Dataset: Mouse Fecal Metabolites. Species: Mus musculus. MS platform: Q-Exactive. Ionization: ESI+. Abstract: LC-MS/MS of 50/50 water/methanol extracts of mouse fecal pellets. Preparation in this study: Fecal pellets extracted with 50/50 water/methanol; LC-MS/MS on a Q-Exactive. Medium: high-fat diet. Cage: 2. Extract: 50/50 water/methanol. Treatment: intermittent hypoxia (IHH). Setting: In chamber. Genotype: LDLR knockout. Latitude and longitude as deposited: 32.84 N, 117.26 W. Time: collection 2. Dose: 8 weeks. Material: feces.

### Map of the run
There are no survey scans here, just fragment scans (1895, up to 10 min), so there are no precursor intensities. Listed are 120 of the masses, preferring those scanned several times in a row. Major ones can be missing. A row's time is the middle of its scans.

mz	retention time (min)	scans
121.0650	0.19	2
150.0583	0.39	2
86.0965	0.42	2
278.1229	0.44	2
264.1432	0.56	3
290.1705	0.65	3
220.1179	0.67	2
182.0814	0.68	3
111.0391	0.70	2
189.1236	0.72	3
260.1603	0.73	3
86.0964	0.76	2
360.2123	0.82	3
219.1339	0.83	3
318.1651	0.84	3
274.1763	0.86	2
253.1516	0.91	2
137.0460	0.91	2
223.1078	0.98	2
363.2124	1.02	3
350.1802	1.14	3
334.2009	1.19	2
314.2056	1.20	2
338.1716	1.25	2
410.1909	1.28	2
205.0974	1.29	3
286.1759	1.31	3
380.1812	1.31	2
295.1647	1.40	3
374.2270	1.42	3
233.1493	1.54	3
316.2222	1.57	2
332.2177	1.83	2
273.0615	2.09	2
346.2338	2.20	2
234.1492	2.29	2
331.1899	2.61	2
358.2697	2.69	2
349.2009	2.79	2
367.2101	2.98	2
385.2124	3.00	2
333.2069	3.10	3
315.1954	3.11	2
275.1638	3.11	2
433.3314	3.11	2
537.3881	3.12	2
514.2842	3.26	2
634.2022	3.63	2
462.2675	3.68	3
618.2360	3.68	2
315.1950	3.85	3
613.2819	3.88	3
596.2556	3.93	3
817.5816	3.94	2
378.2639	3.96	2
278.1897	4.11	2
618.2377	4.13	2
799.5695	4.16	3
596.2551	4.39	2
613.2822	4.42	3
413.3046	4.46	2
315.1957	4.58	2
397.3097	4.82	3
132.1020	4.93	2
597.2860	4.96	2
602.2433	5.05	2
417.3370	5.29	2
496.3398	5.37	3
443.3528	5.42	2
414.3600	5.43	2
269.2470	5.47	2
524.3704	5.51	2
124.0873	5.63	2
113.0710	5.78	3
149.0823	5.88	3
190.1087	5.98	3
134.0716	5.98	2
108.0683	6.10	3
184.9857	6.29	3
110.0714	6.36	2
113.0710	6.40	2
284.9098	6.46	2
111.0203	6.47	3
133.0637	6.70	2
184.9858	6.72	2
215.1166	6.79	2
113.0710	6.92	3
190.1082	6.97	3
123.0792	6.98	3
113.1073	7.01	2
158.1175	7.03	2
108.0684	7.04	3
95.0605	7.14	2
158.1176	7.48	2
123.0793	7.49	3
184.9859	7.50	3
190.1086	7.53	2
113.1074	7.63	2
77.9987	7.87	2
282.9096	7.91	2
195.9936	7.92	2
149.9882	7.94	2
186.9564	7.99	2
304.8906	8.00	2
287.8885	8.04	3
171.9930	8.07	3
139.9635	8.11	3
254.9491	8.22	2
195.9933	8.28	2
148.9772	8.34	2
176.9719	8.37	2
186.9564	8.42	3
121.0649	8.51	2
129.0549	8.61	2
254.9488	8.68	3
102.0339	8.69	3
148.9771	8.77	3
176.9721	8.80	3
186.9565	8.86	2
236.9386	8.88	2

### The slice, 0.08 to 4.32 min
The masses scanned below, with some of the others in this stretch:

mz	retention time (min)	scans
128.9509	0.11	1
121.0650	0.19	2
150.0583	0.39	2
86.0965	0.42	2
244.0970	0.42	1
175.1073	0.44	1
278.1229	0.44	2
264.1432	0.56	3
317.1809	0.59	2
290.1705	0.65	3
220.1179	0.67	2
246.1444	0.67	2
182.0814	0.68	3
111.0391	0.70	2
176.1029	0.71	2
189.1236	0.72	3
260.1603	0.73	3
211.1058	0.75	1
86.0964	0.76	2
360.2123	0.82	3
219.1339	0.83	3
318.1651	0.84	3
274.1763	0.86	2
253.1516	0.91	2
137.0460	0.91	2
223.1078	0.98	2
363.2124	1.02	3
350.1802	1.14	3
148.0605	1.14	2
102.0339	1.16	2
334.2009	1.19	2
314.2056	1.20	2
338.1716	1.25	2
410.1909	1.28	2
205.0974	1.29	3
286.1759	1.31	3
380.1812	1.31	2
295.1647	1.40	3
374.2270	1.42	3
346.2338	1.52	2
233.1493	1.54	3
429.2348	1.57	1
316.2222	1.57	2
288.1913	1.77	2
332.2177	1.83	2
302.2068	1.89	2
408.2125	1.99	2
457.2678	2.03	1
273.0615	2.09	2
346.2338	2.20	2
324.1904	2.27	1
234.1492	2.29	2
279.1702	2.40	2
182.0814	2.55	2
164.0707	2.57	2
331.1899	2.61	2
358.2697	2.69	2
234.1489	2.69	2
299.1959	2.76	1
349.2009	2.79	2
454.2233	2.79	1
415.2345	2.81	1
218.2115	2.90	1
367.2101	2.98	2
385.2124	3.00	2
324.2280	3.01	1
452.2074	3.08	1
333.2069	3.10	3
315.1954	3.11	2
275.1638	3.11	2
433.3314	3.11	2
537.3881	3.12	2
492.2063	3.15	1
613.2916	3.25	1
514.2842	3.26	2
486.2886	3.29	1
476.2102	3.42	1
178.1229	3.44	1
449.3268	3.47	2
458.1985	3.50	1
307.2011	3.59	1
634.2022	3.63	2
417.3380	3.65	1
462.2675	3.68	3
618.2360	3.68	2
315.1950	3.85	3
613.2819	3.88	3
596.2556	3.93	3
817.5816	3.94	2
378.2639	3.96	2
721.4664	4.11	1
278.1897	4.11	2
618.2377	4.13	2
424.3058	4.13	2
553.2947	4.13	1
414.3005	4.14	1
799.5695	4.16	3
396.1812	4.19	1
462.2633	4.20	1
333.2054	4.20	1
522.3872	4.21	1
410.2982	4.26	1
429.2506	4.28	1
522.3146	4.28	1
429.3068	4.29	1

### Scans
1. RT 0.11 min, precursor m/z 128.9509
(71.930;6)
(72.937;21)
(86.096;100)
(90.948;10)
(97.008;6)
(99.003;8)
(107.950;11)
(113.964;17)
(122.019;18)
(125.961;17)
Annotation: Probably not a sample metabolite as such: iron adduct ion, FeC2H3NO2+. (p = 0.97)

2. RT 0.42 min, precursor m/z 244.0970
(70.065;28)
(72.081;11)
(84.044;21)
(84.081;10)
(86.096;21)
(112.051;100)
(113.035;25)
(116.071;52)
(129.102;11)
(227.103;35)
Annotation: Low-mass fragments fit 86.096 C5H12N+, 84.044 C4H6NO+, 72.081 C4H10N+, 70.065 C4H8N+.

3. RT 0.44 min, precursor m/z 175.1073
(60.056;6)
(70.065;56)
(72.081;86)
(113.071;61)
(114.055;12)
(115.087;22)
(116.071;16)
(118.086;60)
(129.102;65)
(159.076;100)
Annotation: The ion is C7H15N2O3+. (p = 1.00). Likely class: Carboxylic acids and derivatives.
Fragment ions:
- m/z 70.065 C4H8N+
- m/z 72.081 C4H10N+
- m/z 113.071 C5H9N2O+ (C2H6O2 lost)
- m/z 114.055 C5H8NO2+ (C2H7NO lost)
- m/z 115.087 C5H11N2O+ (C2H4O2 lost)
- m/z 116.071 C5H10NO2+ (C2H5NO lost)
- m/z 118.086 C5H12NO2+ (C2H3NO lost)
- m/z 129.102 C6H13N2O+ (CH2O2 lost)
- m/z 159.076 C6H11N2O3+ (CH4 lost)

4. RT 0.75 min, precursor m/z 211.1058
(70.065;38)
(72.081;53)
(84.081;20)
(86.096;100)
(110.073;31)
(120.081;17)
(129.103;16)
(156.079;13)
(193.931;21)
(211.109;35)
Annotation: C8H16N2NaO3+; most likely C8H16N2O3 as [M+Na]+. No structure assigned. (p = 0.91). Likely class: Carboxylic acids and derivatives. Another ion of the same compound would help confirm this.
Fragment ions:
- m/z 70.065 C4H8N+
- m/z 72.081 C4H10N+
- m/z 84.081 C5H10N+
- m/z 86.096 C5H12N+
- m/z 120.081 C8H10N+
- m/z 129.103 C6H13N2O+ (C2H3NaO2 lost)

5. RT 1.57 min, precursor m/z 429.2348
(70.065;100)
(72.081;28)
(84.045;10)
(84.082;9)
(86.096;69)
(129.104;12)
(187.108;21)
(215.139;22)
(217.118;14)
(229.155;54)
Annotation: C19H33N4O7+; most likely C19H32N4O7 as [M+H]+. No structure assigned. (p = 0.94). Likely class: Polypeptides.
Fragment ions:
- m/z 70.065 C4H8N+
- m/z 72.081 C4H10N+
- m/z 84.045 C4H6NO+
- m/z 84.082 C5H10N+
- m/z 86.096 C5H12N+
- m/z 187.108 C8H15N2O3+
- m/z 215.139 C10H19N2O3+
- m/z 217.118 C9H17N2O4+
- m/z 229.155 C11H21N2O3+

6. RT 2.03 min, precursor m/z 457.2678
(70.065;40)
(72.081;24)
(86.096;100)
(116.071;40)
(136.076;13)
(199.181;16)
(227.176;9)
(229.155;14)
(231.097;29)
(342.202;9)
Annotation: C21H37N4O7+; most likely C21H36N4O7 as [M+H]+. No structure assigned. (p = 0.98).
Fragment ions:
- m/z 70.065 C4H8N+
- m/z 72.081 C4H10N+
- m/z 86.096 C5H12N+
- m/z 116.071 C5H10NO2+
- m/z 136.076 C8H10NO+
- m/z 199.181 C11H23N2O+
- m/z 227.176 C12H23N2O2+
- m/z 229.155 C11H21N2O3+
- m/z 231.097 C9H15N2O5+
- m/z 342.202 C16H28N3O5+

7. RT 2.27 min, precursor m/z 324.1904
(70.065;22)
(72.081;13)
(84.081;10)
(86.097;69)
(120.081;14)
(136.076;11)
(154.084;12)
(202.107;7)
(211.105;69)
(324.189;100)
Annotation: C14H27N3NaO4+; most likely C14H27N3O4 as [M+Na]+. No structure assigned. (p = 0.92).
Fragment ions:
- m/z 70.065 C4H8N+
- m/z 72.081 C4H10N+
- m/z 84.081 C5H10N+
- m/z 86.097 C5H12N+
- m/z 120.081 C8H10N+
- m/z 136.076 C8H10NO+
- m/z 154.084 C6H13NNaO2+
- m/z 202.107 C9H16NO4+
- m/z 211.105 C8H16N2NaO3+
- m/z 324.189 C14H27N3NaO4+ precursor

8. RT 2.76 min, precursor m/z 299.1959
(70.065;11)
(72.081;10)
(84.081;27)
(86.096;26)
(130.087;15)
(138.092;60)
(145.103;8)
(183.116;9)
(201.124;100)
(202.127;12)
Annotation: Tentative composition C15H27N2O4+. (p = 0.50).
Fragment ions:
- m/z 70.065 C4H8N+
- m/z 72.081 C4H10N+
- m/z 84.081 C5H10N+
- m/z 86.096 C5H12N+
- m/z 130.087 C6H12NO2+
- m/z 138.092 C8H12NO+
- m/z 183.116 C14H15+
- m/z 201.124 C9H17N2O3+ (C6H10O lost)

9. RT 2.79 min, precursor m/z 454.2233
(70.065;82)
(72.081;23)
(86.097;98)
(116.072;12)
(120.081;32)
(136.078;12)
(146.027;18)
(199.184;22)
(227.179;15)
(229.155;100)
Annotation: Low-mass fragments fit 120.081 C8H10N+, 86.097 C5H12N+, 72.081 C4H10N+, 70.065 C4H8N+.

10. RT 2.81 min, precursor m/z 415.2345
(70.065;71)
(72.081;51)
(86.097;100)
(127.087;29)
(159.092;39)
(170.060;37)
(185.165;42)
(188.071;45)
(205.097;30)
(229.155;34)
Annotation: C22H31N4O4+; most likely C22H30N4O4 as [M+H]+. No structure assigned. (p = 1.00).
Fragment ions:
- m/z 70.065 C4H8N+
- m/z 72.081 C4H10N+
- m/z 86.097 C5H12N+
- m/z 127.087 C6H11N2O+
- m/z 159.092 C10H11N2+
- m/z 170.060 C11H8NO+
- m/z 185.165 C10H21N2O+
- m/z 188.071 C11H10NO2+
- m/z 205.097 C11H13N2O2+
- m/z 229.155 C11H21N2O3+

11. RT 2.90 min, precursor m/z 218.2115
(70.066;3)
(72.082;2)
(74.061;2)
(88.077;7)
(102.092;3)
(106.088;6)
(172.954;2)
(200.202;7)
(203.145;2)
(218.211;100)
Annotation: The ion is C12H28NO2+. (p = 1.00).
Fragment ions:
- m/z 200.202 C12H26NO+ (H2O lost)
- m/z 218.211 C12H28NO2+ precursor

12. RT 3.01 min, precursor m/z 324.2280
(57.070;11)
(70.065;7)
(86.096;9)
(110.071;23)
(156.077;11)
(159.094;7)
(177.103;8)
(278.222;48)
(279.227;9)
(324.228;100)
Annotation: C17H30N3O3+; most likely C17H29N3O3 as [M+H]+. No structure assigned. (p = 0.97). Likely class: Carboxylic acids and derivatives.
Chance of each structure for C17H29N3O3 [M+H]+:
- His-C11:0, CCCCCCCCCCC(=O)NC(Cc1ncc[nH]1)C(=O)O: 15%
- 3-(1H-imidazol-5-yl)-2-(undecanoylamino)propanoic acid, CCCCCCCCCCC(=O)NC(Cc1cnc[nH]1)C(=O)O (in silico): 3%
- other: 82%
Fragment ions:
- m/z 57.070 C4H9+
- m/z 70.065 C4H8N+
- m/z 86.096 C5H12N+
- m/z 110.071 C5H8N3+
- m/z 156.077 C6H10N3O2+
- m/z 177.103 C10H13N2O+
- m/z 278.222 C16H28N3O+ (CH2O2 lost)
- m/z 324.228 C17H30N3O3+ precursor

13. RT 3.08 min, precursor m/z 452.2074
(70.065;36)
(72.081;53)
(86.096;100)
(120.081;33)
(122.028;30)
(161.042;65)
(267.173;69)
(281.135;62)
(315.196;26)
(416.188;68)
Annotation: Losses from the precursor: 2 H2O to 416.188. Low-mass fragments fit 120.081 C8H10N+, 86.096 C5H12N+, 72.081 C4H10N+, 70.065 C4H8N+.

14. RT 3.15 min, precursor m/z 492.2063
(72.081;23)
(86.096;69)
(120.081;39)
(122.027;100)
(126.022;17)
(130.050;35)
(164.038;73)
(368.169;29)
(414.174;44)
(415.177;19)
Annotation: Low-mass fragments fit 130.050 C5H8NO3+, 120.081 C8H10N+, 86.096 C5H12N+, 72.081 C4H10N+.

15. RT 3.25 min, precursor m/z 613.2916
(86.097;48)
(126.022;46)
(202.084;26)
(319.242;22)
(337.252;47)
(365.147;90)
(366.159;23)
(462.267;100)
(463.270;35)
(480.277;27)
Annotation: Low-mass fragments fit 86.097 C5H12N+.

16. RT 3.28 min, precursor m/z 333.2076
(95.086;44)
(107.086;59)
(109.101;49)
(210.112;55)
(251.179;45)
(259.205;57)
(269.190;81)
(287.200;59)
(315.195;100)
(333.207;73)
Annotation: The ion is C20H29O4+. (p = 1.00).
Fragment ions:
- m/z 95.086 C7H11+
- m/z 107.086 C8H11+
- m/z 109.101 C8H13+
- m/z 251.179 C19H23+
- m/z 259.205 C18H27O+ (C2H2O3 lost)
- m/z 269.190 C19H25O+ (CH2O2 + H2O lost)
- m/z 287.200 C19H27O2+ (CH2O2 lost)
- m/z 315.195 C20H27O3+ (H2O lost)
- m/z 333.207 C20H29O4+ precursor

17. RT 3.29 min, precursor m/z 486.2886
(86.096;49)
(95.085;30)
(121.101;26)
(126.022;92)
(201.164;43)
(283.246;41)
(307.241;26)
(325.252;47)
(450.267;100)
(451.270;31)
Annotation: [M+H]+ of C25H43NO6S; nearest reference CC(CC(=O)NCCS(=O)(=O)O)C1CCC2C3C(O)CC4CC(O)CCC4(C)C3CCC12C, or a close isomer.
Fragment ions:
- m/z 121.101 C9H13+
- m/z 126.022 C2H8NO3S+
- m/z 201.164 C15H21+
- m/z 283.246 C18H35S+
- m/z 307.241 C23H31+
- m/z 325.252 C23H33O+
- m/z 450.267 C25H40NO4S+ (2 H2O lost)

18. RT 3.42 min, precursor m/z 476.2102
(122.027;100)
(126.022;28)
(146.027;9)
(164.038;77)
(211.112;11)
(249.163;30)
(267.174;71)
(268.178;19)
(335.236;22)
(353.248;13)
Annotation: The ion is C25H34NO6S+. (p = 0.92).
Fragment ions:
- m/z 122.027 C3H8NO2S+
- m/z 126.022 C2H8NO3S+
- m/z 146.027 C5H8NO2S+
- m/z 164.038 C5H10NO3S+
- m/z 211.112 C15H15O+
- m/z 249.163 C19H21+
- m/z 267.174 C19H23O+
- m/z 335.236 C24H31O+
- m/z 353.248 C24H33O2+

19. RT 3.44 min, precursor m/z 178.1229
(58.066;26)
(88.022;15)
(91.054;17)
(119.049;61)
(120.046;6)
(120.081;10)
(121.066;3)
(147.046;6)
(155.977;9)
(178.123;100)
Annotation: The ion is C11H16NO+. (p = 1.00).
Chance of each structure for C11H16NO [M]+:
- (3-formylphenyl)methyl-trimethylazanium, C[N+](C)(C)Cc1cccc(C=O)c1: 27%
- (2-formylphenyl)methyl-trimethylazanium, C[N+](C)(C)Cc1ccccc1C=O: 27%
- trimethyl(phenacyl)azanium, C[N+](C)(C)CC(=O)c1ccccc1: 16%
- (4-formylphenyl)methyl-trimethylazanium, C[N+](C)(C)Cc1ccc(C=O)cc1: 4%
- other: 26%
Fragment ions:
- m/z 58.066 C3H8N+
- m/z 91.054 C7H7+ (C4H9NO lost)
- m/z 119.049 C8H7O+ (C3H9N lost)
- m/z 120.081 C8H10N+ (C3H6O lost)
- m/z 121.066 C8H9O+ (C3H7N lost)
- m/z 178.123 C11H16NO+ precursor

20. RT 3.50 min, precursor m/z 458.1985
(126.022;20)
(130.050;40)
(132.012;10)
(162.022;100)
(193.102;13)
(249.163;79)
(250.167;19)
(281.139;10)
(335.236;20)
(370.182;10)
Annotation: Tentative composition C25H32NO5S+. Another ion of the same compound would help confirm this. (p = 0.69).
Fragment ions:
- m/z 126.022 C2H8NO3S+
- m/z 130.050 C5H8NO3+
- m/z 132.012 C4H6NO2S+
- m/z 162.022 C5H8NO3S+
- m/z 193.102 C15H13+
- m/z 249.163 C19H21+
- m/z 281.139 C15H21O5+
- m/z 335.236 C24H31O+

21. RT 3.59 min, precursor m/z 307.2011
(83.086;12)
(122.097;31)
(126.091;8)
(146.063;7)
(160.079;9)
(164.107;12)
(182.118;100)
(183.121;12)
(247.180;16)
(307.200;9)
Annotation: Tentative composition C17H27N2O3+. (p = 0.51).
Fragment ions:
- m/z 83.086 C6H11+
- m/z 122.097 C8H12N+
- m/z 126.091 C7H12NO+
- m/z 164.107 C10H14NO+
- m/z 182.118 C10H16NO2+
- m/z 247.180 C15H23N2O+ (C2H4O2 lost)
- m/z 307.200 C17H27N2O3+ precursor

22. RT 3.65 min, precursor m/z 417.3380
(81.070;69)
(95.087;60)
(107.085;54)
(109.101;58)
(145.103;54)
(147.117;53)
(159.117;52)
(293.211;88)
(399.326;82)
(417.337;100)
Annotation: The ion is C27H45O3+. (p = 1.00). Likely class: Steroids and steroid derivatives.
Fragment ions:
- m/z 81.070 C6H9+
- m/z 95.087 C7H11+
- m/z 107.085 C8H11+
- m/z 109.101 C8H13+
- m/z 147.117 C11H15+
- m/z 159.117 C12H15+
- m/z 293.211 C18H29O3+
- m/z 399.326 C27H43O2+ (H2O lost)
- m/z 417.337 C27H45O3+ precursor

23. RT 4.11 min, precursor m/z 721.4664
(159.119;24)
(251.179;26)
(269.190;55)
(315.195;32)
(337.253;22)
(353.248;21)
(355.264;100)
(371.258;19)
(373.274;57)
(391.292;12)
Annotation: Tentative composition C44H65O8+. Another ion of the same compound would help confirm this. (p = 0.84).
Fragment ions:
- m/z 251.179 C19H23+
- m/z 269.190 C19H25O+
- m/z 315.195 C20H27O3+
- m/z 337.253 C24H33O+
- m/z 353.248 C24H33O2+
- m/z 355.264 C24H35O2+
- m/z 371.258 C24H35O3+
- m/z 373.274 C24H37O3+

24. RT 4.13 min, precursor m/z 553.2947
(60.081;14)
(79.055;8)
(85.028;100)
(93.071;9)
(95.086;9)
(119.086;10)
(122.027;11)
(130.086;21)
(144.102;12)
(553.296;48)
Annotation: Low-mass fragments fit 119.086 C9H11+, 95.086 C7H11+, 93.071 C7H9+, 85.028 C4H5O2+, 79.055 C6H7+, 60.081 C3H10N+.

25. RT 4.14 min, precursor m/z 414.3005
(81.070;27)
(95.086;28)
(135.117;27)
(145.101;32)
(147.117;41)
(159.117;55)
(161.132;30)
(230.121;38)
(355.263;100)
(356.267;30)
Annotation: Tentatively Glycoursodeoxycholic acid, CC(CCC(=O)NCC(=O)O)C1CCC2C3C(O)CC4CC(O)CCC4(C)C3CCC12C or a related isomer (C26H43NO5, [M+H-2H2O]+). (p = 0.69). Likely class: Steroids and steroid derivatives.
Chance of each structure:
- Glycoursodeoxycholic acid, CC(CCC(=O)NCC(=O)O)C1CCC2C3C(O)CC4CC(O)CCC4(C)C3CCC12C as [M+H-2H2O]+: 20%
- Glycohyodeoxycholic acid, CC(CCC(=O)NCC(=O)O)C1CCC2C3CC(O)C4CC(O)CCC4(C)C3CCC12C as [M+H-2H2O]+: 8%
- CC(CCC(=O)O)C1CCC2C3C(O)CC4CC(OC(=O)CN)CCC4(C)C3CCC12C as [M+H-2H2O]+: 7%
- CC(CCC(=O)NCC(=O)O)C1CCC2C3CC=C4CC(O)CCC4(C)C3CCC12C as [M+H-H2O]+: 4%
- other: 61%
Fragment ions:
- m/z 81.070 C6H9+
- m/z 95.086 C7H11+
- m/z 135.117 C10H15+
- m/z 145.101 C11H13+
- m/z 147.117 C11H15+
- m/z 159.117 C12H15+
- m/z 161.132 C12H17+
- m/z 355.263 C24H35O2+ (C2H5NO lost)

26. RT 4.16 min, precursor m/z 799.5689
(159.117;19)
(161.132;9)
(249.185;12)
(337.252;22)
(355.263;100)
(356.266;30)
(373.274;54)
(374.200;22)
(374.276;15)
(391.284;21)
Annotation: Low-mass fragments fit 161.132 C12H17+, 159.117 C12H15+.

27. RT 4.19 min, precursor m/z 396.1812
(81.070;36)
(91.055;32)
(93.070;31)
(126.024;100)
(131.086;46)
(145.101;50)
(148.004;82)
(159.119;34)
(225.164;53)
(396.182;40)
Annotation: Low-mass fragments fit 145.101 C11H13+, 131.086 C10H11+, 93.070 C7H9+, 91.055 C7H7+, 81.070 C6H9+.

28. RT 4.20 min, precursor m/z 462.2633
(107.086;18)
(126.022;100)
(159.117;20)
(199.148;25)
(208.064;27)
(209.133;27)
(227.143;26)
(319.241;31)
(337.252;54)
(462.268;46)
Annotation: Tentative composition C26H40NO4S+. (p = 0.64).
Fragment ions:
- m/z 107.086 C8H11+
- m/z 126.022 C2H8NO3S+
- m/z 159.117 C12H15+
- m/z 199.148 C15H19+
- m/z 208.064 C7H14NO4S+
- m/z 209.133 C16H17+
- m/z 227.143 C16H19O+
- m/z 319.241 C24H31+
- m/z 337.252 C24H33O+
- m/z 462.268 C26H40NO4S+ precursor

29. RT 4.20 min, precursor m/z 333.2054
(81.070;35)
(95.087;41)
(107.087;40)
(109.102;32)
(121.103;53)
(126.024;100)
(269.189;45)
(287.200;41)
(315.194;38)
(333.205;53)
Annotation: The ion is C20H29O4+. This scan alone may not settle the call.

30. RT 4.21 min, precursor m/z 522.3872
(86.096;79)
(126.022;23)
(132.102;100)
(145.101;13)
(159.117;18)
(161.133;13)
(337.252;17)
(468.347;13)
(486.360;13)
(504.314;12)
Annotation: Low-mass fragments fit 161.133 C12H17+, 159.117 C12H15+, 145.101 C11H13+, 86.096 C5H12N+.

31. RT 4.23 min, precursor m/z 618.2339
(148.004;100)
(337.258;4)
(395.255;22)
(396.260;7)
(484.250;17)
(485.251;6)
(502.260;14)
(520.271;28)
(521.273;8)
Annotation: Tentatively 3-Sulfocholyltaurine, CC(CCC(=O)NCCS(=O)(=O)O)C1CCC2C3C(O)CC4CC(OS(=O)(=O)O)CCC4(C)C3CC(O)C12C or a related isomer (C26H45NO10S2, [M+Na]+). (p = 0.52). Likely class: Steroids and steroid derivatives.
Chance of each structure for C26H45NO10S2 [M+Na]+:
- 3-Sulfocholyltaurine, CC(CCC(=O)NCCS(=O)(=O)O)C1CCC2C3C(O)CC4CC(OS(=O)(=O)O)CCC4(C)C3CC(O)C12C: 14%
- CC(CCC(=O)NCCS(=O)(=O)O)C1CCC2C3C(OS(=O)(=O)O)CC4CC(O)CCC4(C)C3CC(O)C12C: 9%
- CC(CCC(=O)NCCS(=O)(=O)O)C1CCC2C3C(OS(=O)(=O)O)C(O)C4CC(O)CCC4(C)C3CCC12C: 7%
- other: 70%
Fragment ions:
- m/z 520.271 C26H43NNaO6S+ (H2O4S lost)

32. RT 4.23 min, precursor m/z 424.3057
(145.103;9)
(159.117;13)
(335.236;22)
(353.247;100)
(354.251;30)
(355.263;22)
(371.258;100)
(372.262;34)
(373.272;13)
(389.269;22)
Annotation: [M+NH4]+ of C24H38O5; probably 3-Dehydrocholic acid, CC(CCC(=O)O)C1CCC2C3C(O)CC4CC(=O)CCC4(C)C3CC(O)C12C or a near isomer. (p = 0.85). Likely class: Steroids and steroid derivatives.
Chance of each structure for C24H38O5 [M+NH4]+:
- 3-Dehydrocholic acid, CC(CCC(=O)O)C1CCC2C3C(O)CC4CC(=O)CCC4(C)C3CC(O)C12C: 38%
- other: 62%
Fragment ions:
- m/z 159.117 C12H15+
- m/z 335.236 C24H31O+
- m/z 353.247 C24H33O2+
- m/z 371.258 C24H35O3+ (2 H2O + NH3 lost)
- m/z 389.269 C24H37O4+ (H2O + NH3 lost)

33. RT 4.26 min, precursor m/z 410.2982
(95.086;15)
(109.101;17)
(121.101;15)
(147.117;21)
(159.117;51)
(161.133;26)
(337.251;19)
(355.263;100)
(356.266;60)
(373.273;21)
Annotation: [M+H]+ of C24H40O5; probably Muricholic acid, CC(CCC(=O)O)C1CCC2C3C(O)C(O)C4CC(O)CCC4(C)C3CCC12C or a near isomer. What was isolated is the M+1 isotope of that ion. (p = 0.86)

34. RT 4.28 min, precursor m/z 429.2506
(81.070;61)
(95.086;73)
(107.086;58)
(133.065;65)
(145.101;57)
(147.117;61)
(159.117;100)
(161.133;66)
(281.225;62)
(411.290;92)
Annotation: Low-mass fragments fit 161.133 C12H17+, 159.117 C12H15+, 147.117 C11H15+, 145.101 C11H13+, 107.086 C8H11+, 95.086 C7H11+, 81.070 C6H9+.

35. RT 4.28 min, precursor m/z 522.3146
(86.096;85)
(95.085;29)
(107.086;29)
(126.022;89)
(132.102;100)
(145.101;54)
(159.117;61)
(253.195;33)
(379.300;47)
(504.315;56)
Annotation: Low-mass fragments fit 159.117 C12H15+, 145.101 C11H13+, 107.086 C8H11+, 95.085 C7H11+, 86.096 C5H12N+.

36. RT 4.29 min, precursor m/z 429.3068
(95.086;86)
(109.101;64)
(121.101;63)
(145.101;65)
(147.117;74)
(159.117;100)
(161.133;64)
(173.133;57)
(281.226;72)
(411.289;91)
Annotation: Low-mass fragments fit 173.133 C13H17+, 161.133 C12H17+, 159.117 C12H15+, 147.117 C11H15+, 145.101 C11H13+, 121.101 C9H13+, 109.101 C8H13+, 95.086 C7H11+.

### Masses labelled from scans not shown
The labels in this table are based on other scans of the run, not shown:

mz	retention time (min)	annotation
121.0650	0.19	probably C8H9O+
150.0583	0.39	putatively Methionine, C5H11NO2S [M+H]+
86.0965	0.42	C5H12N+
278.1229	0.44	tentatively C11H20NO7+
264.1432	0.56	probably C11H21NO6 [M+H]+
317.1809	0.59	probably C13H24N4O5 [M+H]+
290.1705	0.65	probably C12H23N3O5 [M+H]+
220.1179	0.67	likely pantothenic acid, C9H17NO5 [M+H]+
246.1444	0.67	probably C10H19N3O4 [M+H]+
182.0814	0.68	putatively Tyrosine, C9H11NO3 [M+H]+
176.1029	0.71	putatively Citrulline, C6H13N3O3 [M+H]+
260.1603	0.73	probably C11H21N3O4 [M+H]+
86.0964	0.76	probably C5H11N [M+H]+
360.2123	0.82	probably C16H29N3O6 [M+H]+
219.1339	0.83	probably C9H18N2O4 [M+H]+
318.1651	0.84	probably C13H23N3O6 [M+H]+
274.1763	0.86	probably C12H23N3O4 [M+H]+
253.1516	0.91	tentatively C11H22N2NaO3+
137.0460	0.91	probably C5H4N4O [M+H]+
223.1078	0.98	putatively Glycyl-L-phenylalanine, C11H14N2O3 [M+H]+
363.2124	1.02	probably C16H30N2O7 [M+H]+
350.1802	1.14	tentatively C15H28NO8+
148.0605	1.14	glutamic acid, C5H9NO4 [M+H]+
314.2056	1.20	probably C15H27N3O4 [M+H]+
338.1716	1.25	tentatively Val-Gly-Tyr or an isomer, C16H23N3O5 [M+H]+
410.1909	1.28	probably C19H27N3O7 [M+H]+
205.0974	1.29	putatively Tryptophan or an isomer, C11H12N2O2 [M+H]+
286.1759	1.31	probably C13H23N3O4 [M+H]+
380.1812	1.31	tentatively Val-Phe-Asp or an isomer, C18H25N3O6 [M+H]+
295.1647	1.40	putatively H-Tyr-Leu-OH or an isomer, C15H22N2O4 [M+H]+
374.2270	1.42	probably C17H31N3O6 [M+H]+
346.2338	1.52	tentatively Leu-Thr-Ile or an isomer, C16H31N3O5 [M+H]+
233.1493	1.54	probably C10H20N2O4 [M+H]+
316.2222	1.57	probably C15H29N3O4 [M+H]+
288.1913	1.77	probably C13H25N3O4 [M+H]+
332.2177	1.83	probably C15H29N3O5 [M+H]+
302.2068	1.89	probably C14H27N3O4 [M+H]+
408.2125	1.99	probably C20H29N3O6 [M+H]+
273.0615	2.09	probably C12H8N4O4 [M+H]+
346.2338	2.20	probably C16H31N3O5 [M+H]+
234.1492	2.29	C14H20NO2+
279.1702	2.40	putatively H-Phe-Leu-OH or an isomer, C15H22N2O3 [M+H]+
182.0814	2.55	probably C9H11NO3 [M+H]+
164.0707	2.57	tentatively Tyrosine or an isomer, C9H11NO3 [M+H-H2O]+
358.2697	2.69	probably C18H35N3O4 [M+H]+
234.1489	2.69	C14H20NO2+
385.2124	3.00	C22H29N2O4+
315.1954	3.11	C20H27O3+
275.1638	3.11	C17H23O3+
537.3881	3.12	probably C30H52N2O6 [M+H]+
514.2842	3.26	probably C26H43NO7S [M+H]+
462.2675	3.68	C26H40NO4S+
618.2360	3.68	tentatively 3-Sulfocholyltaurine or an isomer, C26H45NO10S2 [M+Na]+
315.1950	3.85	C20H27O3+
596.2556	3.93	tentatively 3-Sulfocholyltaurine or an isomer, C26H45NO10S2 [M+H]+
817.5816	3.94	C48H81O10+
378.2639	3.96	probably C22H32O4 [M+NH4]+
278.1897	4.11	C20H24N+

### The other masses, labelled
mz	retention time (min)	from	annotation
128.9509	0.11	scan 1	probably an iron adduct ion
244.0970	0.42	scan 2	unlabelled
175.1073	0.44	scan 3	C7H15N2O3+
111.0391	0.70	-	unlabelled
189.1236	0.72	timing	probably [M+H]+ of the molecule that gives 211.1058 (C8H16N2O3)
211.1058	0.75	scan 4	probably C8H16N2O3 [M+Na]+
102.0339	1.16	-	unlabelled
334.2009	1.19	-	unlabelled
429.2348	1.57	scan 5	probably C19H32N4O7 [M+H]+
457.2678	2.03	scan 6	probably C21H36N4O7 [M+H]+
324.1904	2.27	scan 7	probably C14H27N3O4 [M+Na]+
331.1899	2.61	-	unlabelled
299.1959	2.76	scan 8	tentatively C15H27N2O4+
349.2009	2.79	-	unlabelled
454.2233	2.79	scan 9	unlabelled
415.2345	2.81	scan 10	probably C22H30N4O4 [M+H]+
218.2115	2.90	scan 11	C12H28NO2+
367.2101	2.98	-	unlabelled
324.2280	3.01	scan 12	probably C17H29N3O3 [M+H]+
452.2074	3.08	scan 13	unlabelled
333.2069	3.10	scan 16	C20H29O4+
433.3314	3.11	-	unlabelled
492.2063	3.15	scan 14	unlabelled
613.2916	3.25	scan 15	unlabelled
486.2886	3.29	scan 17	tentatively CC(CC(=O)NCCS(=O)(=O)O)C1CCC2C3C(O)CC4CC(O)CCC4(C)C3CCC12C or an isomer, C25H43NO6S [M+H]+
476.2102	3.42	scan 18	C25H34NO6S+
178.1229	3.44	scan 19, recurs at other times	C11H16NO+ (perhaps background, or a peak's tail)
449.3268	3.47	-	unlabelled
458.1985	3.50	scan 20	tentatively C25H32NO5S+
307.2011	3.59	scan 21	tentatively C17H27N2O3+
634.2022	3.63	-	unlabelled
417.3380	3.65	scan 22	C27H45O3+
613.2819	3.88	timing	probably [M+NH4]+ of the molecule that gives 596.2556 (tentatively 3-Sulfocholyltaurine or an isomer)
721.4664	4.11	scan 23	tentatively C44H65O8+
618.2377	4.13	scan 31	tentatively 3-Sulfocholyltaurine or an isomer, C26H45NO10S2 [M+Na]+
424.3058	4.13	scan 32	likely 3-Dehydrocholic acid or an isomer, C24H38O5 [M+NH4]+
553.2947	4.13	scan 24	unlabelled
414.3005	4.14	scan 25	tentatively Glycoursodeoxycholic acid or an isomer, C26H43NO5 [M+H-2H2O]+
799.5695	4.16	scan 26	unlabelled
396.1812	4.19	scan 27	unlabelled
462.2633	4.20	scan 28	tentatively C26H40NO4S+
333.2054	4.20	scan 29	probably C20H29O4+
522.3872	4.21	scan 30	unlabelled
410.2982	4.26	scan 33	perhaps an isotope peak of C24H41O5+
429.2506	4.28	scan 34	unlabelled
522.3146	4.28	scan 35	unlabelled
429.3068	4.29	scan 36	unlabelled

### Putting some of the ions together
- At 0.75 min, 2 masses probably come from one molecule, C8H16N2O3: 211.1058 [M+Na]+ and 189.1236 [M+H]+.
- At 3.93 min, 2 masses probably come from one molecule, tentatively 3-Sulfocholyltaurine or an isomer (C26H45NO10S2): 596.2556 [M+H]+ and 613.2819 [M+NH4]+.